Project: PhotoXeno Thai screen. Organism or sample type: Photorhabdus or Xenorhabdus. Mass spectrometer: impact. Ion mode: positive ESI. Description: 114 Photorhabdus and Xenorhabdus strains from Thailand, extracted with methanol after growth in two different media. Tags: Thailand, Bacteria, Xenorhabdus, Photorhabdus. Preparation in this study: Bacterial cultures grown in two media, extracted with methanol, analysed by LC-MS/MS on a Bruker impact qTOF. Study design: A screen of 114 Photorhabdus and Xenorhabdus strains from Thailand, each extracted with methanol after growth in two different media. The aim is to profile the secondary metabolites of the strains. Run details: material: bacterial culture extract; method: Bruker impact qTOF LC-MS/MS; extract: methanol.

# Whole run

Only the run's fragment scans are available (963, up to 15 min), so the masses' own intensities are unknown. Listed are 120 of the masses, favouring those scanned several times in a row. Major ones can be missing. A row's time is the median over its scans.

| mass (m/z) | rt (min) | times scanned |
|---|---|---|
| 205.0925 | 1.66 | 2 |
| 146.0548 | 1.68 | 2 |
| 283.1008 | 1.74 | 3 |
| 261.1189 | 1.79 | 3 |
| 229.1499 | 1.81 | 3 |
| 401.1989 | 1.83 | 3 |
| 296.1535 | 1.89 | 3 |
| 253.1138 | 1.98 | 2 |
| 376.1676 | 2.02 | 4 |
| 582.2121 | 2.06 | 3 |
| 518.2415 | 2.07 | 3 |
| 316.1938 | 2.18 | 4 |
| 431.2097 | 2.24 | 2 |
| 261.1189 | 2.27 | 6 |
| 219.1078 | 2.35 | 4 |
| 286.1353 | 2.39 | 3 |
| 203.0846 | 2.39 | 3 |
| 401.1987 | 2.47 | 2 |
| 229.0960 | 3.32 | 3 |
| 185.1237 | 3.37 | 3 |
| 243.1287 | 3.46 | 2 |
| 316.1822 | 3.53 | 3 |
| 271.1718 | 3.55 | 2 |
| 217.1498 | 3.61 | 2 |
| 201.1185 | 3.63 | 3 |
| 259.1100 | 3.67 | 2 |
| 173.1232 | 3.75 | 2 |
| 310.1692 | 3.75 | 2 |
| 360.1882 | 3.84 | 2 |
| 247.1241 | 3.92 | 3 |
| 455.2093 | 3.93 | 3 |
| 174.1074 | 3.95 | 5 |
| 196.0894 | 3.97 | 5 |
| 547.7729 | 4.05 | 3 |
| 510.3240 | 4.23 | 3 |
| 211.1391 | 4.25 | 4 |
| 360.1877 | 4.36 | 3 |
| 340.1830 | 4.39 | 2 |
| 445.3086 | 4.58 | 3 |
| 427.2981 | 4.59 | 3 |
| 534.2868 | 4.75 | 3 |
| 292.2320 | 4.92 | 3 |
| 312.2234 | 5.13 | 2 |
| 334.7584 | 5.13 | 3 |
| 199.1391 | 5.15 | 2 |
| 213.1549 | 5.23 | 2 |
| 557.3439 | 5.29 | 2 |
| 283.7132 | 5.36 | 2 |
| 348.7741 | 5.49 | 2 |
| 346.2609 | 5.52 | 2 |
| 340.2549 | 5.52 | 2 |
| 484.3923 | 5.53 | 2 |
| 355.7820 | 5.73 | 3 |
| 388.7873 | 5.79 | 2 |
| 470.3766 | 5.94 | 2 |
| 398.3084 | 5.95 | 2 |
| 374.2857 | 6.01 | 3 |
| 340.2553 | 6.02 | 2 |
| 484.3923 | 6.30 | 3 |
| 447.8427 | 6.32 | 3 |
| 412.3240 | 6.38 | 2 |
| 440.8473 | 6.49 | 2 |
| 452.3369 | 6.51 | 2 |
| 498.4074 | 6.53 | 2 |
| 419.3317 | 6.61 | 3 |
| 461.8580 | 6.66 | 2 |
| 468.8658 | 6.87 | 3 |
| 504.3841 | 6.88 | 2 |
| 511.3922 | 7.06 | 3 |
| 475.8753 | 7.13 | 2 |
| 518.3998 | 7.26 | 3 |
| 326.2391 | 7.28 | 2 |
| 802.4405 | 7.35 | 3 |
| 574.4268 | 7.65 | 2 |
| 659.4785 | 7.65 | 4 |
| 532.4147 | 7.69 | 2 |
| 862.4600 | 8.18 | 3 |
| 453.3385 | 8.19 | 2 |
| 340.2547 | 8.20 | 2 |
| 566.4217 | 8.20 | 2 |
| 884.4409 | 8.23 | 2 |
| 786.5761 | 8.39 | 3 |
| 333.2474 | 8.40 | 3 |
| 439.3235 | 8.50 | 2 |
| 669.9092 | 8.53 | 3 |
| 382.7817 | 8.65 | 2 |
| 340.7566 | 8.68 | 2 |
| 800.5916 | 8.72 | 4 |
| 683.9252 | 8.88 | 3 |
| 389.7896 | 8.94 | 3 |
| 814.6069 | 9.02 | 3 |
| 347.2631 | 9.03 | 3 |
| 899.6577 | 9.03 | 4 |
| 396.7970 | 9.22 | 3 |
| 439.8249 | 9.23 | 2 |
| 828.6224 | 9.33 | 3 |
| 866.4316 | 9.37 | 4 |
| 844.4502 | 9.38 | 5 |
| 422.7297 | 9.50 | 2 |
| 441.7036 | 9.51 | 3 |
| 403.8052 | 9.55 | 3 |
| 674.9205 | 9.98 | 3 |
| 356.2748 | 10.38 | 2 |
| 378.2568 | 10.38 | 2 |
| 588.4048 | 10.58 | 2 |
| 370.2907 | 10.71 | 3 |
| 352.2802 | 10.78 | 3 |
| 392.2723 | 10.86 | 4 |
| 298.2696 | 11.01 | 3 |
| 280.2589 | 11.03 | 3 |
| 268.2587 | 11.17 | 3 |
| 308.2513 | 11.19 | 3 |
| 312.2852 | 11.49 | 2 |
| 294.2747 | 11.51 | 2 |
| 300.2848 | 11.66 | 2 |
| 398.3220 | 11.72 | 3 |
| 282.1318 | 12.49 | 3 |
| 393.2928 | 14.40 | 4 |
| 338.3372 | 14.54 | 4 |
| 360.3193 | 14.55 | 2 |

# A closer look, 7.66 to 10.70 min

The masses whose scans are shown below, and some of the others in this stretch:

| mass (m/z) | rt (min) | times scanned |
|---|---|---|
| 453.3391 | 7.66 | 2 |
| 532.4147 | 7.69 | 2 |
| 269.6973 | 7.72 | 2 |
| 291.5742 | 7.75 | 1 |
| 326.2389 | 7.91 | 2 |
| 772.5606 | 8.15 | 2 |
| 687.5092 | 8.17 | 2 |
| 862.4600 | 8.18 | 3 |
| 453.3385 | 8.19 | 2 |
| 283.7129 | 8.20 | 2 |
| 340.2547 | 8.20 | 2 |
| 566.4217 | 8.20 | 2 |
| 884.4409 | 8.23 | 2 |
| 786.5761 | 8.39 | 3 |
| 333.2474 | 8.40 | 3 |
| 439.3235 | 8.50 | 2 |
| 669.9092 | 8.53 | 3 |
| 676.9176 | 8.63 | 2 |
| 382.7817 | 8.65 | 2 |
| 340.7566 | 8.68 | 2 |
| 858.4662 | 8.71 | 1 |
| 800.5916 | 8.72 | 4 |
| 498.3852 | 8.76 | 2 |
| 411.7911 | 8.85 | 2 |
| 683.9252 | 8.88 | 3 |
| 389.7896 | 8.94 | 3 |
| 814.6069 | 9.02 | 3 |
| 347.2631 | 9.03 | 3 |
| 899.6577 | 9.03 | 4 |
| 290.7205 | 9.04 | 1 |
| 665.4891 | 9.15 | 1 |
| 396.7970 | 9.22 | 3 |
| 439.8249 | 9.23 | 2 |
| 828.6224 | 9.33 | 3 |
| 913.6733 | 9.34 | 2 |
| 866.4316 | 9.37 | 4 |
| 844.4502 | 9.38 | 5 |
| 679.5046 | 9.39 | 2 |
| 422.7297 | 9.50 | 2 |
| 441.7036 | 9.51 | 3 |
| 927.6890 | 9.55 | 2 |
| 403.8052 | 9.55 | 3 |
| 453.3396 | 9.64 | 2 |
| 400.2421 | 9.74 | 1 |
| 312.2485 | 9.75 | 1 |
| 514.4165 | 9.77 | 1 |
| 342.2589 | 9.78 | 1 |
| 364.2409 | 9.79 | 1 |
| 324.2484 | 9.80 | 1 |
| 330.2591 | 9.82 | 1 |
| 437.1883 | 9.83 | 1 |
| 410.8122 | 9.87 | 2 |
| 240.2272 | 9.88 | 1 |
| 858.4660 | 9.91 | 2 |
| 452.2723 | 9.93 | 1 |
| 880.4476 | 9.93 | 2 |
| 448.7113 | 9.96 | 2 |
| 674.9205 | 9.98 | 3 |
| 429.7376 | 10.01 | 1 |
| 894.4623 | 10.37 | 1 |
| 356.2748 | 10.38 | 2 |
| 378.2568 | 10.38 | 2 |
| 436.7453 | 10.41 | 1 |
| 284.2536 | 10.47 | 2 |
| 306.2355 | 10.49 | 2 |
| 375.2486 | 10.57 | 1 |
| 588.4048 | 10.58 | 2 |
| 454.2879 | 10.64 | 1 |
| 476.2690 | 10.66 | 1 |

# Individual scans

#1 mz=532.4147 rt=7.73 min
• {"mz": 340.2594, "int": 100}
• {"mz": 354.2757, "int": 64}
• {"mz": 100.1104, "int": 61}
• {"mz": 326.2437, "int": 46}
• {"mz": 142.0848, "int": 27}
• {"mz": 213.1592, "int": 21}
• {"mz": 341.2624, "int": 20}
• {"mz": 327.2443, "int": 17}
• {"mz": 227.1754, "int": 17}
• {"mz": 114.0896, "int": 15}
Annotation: Small ions: 100.1104 C6H14N+. No formula scored well. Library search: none.

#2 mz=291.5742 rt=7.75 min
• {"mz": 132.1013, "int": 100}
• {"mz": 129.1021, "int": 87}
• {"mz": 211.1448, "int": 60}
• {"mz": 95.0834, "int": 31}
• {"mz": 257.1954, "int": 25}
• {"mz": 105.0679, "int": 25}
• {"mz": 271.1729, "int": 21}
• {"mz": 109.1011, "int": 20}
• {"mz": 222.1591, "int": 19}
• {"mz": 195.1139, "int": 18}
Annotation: No formula scored well. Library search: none.

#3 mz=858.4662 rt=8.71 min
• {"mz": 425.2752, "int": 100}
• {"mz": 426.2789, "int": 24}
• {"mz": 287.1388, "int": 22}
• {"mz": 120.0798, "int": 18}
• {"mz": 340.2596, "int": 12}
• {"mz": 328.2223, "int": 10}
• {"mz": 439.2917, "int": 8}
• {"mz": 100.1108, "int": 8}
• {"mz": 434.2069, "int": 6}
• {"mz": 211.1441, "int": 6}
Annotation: Best ion formula, uncertain: C46H64N7O9+. This ion alone may not settle the call.
Peak assignments:
  100.1108 C6H14N+
  120.0798 C8H10N+
  211.1441 C11H19N2O2+

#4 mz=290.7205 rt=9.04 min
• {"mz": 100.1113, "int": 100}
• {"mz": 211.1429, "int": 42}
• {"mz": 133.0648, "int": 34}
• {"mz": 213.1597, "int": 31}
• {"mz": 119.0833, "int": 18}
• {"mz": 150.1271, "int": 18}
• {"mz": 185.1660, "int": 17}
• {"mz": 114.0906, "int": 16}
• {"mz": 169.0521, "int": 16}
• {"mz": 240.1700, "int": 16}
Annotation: No formula scored well. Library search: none.

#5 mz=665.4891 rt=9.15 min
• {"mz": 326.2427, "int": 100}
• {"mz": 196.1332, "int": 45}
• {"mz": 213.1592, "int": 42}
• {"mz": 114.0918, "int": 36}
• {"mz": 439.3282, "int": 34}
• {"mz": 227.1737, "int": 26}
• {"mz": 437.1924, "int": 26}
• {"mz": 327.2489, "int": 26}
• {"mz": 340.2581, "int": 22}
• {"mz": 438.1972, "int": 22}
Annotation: No formula scored well. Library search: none.

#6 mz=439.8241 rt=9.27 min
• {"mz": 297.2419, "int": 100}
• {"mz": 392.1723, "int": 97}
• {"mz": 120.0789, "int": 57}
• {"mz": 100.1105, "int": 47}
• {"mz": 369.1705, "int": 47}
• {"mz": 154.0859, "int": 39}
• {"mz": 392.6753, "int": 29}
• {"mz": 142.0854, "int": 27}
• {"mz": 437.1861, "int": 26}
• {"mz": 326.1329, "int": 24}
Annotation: Small ions: 100.1105 C6H14N+. No formula scored well. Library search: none.

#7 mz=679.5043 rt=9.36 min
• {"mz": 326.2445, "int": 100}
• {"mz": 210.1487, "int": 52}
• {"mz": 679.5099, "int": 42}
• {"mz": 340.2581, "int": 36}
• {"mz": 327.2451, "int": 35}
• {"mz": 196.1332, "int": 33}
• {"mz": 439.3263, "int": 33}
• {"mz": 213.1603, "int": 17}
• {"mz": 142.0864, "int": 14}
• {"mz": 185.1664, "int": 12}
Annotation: Formula candidates: C35H71N2O10+, score 0.09. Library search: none.

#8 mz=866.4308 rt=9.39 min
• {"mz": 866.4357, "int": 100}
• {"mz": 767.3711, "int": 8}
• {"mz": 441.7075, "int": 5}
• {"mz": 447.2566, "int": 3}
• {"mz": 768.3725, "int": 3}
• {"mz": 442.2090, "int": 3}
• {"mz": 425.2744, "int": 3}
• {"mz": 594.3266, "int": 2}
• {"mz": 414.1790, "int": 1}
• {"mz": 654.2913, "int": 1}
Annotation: Best ion formula, uncertain: C45H61N7NaO9+. This ion alone may not settle the call.

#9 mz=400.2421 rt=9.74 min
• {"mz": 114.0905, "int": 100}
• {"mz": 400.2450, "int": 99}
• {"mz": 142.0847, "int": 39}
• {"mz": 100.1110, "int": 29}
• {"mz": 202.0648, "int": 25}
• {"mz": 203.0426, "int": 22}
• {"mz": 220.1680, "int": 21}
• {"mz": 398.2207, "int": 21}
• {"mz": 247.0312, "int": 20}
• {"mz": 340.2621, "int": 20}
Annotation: Ion formula C22H35NNaO4+; adduct and structure open. This ion alone may not settle the call.

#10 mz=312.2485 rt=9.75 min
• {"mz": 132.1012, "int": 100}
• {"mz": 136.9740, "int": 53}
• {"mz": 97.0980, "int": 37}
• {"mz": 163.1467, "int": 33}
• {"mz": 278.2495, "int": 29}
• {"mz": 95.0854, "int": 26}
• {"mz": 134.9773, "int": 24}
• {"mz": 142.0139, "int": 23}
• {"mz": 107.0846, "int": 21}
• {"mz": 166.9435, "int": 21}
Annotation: Best ion formula, uncertain: C18H34NO3+. This scan alone may not settle the call. Much of the strong signal is not assigned to this ion.

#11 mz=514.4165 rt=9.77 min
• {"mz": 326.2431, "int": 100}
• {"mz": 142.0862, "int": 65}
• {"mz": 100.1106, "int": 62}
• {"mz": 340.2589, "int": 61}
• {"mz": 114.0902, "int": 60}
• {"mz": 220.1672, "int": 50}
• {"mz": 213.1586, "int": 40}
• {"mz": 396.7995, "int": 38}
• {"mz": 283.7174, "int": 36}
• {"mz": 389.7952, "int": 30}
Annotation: C28H56N3O5+; most likely C28H55N3O5 as [M+H]+. No structure assigned. This scan alone may not settle the call.
Peak assignments:
  100.1106 C6H14N+
  114.0902 C6H12NO+
  142.0862 C7H12NO2+
  213.1586 C11H21N2O2+
  220.1672 C14H22NO+
  326.2431 C17H32N3O3+
  340.2589 C18H34N3O3+
Structure candidates for C28H55N3O5 [M+H]+, most likely first:
  CCCCCCCCCCCCCC(O)CC(=O)NC(C(=O)NC(CCCCN)C(=O)O)C(C)CC (in silico) (8%)
  CCCCCCCCCCCCCC(O)CC(=O)NC(CC(C)C)C(=O)NC(CCCCN)C(=O)O (in silico) (3%)
  something else (89%)

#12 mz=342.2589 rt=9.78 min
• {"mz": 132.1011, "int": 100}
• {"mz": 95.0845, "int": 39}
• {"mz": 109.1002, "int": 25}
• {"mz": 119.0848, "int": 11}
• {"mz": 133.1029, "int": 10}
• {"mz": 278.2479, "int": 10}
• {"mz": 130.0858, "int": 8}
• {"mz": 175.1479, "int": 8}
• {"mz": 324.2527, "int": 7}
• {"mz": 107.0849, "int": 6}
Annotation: Best ion formula, uncertain: C19H36NO4+.
Peak assignments:
  95.0845 C7H11+
  107.0849 C8H11+
  109.1002 C8H13+
  119.0848 C9H11+
  130.0858 C6H12NO2+
  132.1011 C6H14NO2+
  175.1479 C13H19+
  278.2479 C18H32NO+ (CH2O2 + H2O lost)
  324.2527 C19H34NO3+ (H2O lost)

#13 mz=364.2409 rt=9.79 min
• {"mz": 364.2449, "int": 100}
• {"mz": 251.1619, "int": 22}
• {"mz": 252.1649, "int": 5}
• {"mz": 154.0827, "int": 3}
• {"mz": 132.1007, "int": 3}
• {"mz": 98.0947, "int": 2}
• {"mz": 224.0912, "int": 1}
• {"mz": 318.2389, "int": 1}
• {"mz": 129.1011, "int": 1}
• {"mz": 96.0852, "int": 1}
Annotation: Best ion formula, uncertain: C19H35NNaO4+.
Peak assignments:
  98.0947 C6H12N+
  132.1007 C6H14NO2+
  154.0827 C6H13NNaO2+
  318.2389 C18H33NNaO2+ (CH2O2 lost)
  364.2449 C19H35NNaO4+ precursor

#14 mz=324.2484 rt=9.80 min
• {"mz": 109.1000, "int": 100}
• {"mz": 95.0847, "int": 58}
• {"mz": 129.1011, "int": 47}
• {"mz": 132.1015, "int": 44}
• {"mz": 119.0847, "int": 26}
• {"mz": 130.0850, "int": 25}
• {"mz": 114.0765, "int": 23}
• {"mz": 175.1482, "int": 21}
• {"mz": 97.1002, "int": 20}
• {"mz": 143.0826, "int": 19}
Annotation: Best ion formula, uncertain: C19H34NO3+. This scan alone may not settle the call.

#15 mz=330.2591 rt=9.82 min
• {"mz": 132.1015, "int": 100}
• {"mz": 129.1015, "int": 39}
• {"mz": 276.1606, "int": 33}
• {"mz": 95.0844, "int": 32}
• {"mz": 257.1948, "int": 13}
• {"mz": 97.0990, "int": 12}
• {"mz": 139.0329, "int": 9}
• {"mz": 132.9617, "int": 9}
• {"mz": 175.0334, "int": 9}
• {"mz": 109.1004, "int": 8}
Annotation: Best ion formula, uncertain: C18H36NO4+.
Peak assignments:
  95.0844 C7H11+
  97.0990 C7H13+
  109.1004 C8H13+
  132.1015 C6H14NO2+

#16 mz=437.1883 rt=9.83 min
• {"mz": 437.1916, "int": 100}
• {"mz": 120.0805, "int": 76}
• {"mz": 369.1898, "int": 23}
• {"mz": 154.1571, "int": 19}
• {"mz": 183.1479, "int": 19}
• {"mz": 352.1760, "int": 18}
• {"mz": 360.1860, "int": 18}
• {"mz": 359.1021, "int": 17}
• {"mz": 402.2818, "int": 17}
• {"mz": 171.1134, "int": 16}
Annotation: Small ions: 154.1571 C10H20N+. No formula scored well. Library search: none.

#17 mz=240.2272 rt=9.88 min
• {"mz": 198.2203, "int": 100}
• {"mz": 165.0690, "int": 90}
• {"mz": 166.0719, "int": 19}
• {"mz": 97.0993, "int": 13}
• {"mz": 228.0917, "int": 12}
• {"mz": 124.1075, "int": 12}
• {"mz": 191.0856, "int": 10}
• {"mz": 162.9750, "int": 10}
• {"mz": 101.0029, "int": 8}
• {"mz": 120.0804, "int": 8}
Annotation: No formula scored well. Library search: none.

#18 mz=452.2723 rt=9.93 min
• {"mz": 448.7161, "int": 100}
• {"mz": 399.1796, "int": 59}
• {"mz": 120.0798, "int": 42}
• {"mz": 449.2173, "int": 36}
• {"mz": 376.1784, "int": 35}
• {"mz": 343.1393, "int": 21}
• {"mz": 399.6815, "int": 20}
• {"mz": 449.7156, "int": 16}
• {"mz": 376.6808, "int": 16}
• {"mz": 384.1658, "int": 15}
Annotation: Best ion formula, uncertain: C21H43NO7P+. This scan alone may not settle the call. Much of the strong signal is not assigned to this ion.

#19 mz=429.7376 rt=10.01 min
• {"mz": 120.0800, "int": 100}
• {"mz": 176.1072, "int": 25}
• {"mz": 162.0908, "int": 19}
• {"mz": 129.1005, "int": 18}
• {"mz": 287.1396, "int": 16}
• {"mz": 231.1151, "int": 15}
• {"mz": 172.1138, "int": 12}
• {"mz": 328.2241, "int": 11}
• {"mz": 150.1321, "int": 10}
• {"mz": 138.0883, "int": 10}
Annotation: No formula scored well. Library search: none.

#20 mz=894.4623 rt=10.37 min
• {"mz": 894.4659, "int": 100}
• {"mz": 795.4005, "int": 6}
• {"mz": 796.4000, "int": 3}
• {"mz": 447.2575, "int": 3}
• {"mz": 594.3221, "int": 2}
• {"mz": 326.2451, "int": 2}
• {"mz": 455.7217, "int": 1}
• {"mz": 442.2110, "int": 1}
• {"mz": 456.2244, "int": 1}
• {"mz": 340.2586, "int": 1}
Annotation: C47H65N7NaO9+; most likely C47H65N7O9 as [M+Na]+. No structure assigned.

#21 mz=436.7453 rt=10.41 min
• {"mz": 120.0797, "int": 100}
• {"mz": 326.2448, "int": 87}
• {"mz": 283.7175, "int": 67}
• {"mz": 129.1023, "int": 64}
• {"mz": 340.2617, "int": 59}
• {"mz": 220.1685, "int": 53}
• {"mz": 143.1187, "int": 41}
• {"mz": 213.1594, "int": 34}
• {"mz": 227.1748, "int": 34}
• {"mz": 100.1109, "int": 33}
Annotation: Small ions: 143.1187 C7H15N2O+, 100.1109 C6H14N+. No formula scored well. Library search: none.

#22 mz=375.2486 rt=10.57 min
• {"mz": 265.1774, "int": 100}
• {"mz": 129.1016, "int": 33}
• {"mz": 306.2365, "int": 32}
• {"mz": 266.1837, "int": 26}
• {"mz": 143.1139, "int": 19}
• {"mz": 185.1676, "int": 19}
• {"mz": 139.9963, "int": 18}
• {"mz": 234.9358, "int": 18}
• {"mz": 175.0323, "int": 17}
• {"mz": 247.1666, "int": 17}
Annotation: No formula scored well. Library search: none.

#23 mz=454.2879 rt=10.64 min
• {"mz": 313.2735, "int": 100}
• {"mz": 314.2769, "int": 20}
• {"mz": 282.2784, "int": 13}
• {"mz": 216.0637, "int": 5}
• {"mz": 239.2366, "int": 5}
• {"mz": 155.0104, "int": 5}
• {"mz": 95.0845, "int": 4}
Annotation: Fragments are those of a lysophosphatidylethanolamine. Mass fits LPE 16:0, C21H44NO7P, as [M+H]+.
Peak assignments:
  95.0845 C7H11+
  239.2366 C16H31O+
  282.2784 C18H36NO+
  313.2735 C19H37O3+

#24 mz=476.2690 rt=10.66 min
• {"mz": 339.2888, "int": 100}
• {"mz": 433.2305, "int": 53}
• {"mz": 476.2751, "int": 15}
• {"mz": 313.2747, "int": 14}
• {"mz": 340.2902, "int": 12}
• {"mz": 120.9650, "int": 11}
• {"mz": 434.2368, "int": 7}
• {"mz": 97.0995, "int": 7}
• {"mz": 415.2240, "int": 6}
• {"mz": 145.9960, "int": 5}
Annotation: Comes out with scan 23, and together they fit one molecule, C21H44NO7P, as [M+H]+ there and [M+Na]+ here. The ion is then C21H44NNaO7P+.
Peak assignments:
  97.0995 C7H13+
  145.9960 C2H6NNaO3P+
  313.2747 C19H37O3+
  339.2888 C19H40NaO3+
  415.2240 C19H37NaO6P+ (C2H7NO lost)
  433.2305 C19H39NaO7P+ (C2H5N lost)
  476.2751 C21H44NNaO7P+ precursor

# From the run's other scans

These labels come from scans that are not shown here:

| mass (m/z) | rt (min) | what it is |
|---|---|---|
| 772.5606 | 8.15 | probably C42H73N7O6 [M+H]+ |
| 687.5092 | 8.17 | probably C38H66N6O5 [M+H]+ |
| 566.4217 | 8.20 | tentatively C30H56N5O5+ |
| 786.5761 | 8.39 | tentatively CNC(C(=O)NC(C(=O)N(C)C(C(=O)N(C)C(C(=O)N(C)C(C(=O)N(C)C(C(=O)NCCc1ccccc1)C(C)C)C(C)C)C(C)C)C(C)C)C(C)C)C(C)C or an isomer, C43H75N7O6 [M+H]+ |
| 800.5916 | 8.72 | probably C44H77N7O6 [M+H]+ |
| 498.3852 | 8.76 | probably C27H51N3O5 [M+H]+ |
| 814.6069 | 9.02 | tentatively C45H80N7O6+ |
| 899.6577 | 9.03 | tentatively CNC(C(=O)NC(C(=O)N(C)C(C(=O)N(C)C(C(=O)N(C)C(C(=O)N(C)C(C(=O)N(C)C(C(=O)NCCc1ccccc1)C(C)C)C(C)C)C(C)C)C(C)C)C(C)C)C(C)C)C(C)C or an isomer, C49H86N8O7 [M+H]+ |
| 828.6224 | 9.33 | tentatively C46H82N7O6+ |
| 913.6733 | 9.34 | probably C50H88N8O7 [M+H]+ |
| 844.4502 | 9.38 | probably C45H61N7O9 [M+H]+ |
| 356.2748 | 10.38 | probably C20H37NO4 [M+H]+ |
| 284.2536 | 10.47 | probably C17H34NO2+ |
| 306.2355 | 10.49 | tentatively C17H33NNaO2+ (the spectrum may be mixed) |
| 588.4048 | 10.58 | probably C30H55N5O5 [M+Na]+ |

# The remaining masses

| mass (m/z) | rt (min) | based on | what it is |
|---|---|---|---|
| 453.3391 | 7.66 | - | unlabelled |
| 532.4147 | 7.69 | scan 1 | unlabelled |
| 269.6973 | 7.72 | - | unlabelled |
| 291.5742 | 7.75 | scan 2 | unlabelled |
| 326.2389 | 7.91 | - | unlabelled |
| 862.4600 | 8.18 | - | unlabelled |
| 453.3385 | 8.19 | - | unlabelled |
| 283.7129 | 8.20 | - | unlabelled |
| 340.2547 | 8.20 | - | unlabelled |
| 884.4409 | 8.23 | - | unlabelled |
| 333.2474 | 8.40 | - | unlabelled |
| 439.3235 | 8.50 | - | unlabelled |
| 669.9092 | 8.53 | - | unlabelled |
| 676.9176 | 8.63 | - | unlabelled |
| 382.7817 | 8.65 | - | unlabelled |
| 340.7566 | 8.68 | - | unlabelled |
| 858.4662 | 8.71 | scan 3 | tentatively C46H64N7O9+ |
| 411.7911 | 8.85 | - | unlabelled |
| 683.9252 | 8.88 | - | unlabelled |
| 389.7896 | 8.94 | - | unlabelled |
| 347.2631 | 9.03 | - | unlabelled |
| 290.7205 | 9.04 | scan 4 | unlabelled |
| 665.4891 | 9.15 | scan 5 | unlabelled |
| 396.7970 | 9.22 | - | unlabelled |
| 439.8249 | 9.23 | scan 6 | unlabelled |
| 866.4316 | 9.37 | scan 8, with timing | probably [M+Na]+ of the molecule that gives 844.4502 (C45H61N7O9) |
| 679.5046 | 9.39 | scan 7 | unlabelled |
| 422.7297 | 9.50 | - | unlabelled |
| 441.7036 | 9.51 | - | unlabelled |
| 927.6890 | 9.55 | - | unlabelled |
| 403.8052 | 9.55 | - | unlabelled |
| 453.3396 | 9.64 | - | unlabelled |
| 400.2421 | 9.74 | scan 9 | probably C22H35NNaO4+ |
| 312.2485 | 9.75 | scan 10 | tentatively C18H34NO3+ (the spectrum may be mixed) |
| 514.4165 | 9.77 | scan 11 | probably C28H55N3O5 [M+H]+ |
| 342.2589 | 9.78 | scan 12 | tentatively C19H36NO4+ |
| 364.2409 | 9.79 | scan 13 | tentatively C19H35NNaO4+ |
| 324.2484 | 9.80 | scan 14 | tentatively C19H34NO3+ |
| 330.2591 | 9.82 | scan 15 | tentatively C18H36NO4+ |
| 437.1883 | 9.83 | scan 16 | unlabelled |
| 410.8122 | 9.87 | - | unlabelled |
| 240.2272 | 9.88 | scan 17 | unlabelled |
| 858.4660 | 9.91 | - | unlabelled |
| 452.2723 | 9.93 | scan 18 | tentatively C21H43NO7P+ (the spectrum may be mixed) |
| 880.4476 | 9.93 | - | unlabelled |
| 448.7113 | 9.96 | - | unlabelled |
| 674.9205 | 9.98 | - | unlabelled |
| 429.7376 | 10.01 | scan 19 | unlabelled |
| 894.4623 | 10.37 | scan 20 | probably C47H65N7O9 [M+Na]+ |
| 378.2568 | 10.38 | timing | probably [M+Na]+ of the molecule that gives 356.2748 (C20H37NO4) |
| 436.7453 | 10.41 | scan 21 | unlabelled |
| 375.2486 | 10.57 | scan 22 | unlabelled |
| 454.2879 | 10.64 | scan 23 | LPE 16:0, C21H44NO7P [M+H]+ |
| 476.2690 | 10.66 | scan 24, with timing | probably [M+Na]+ of the molecule that gives 454.2879 (LPE 16:0) |

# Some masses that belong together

- At 9.38 min, 2 masses probably come from one molecule, C45H61N7O9: 844.4502 [M+H]+ and 866.4316 [M+Na]+.
- At 10.38 min, 2 masses probably come from one molecule, C20H37NO4: 356.2748 [M+H]+ and 378.2568 [M+Na]+.
- At 10.64 min, 2 masses probably come from one molecule, LPE 16:0 (C21H44NO7P): 454.2879 [M+H]+ and 476.2690 [M+Na]+.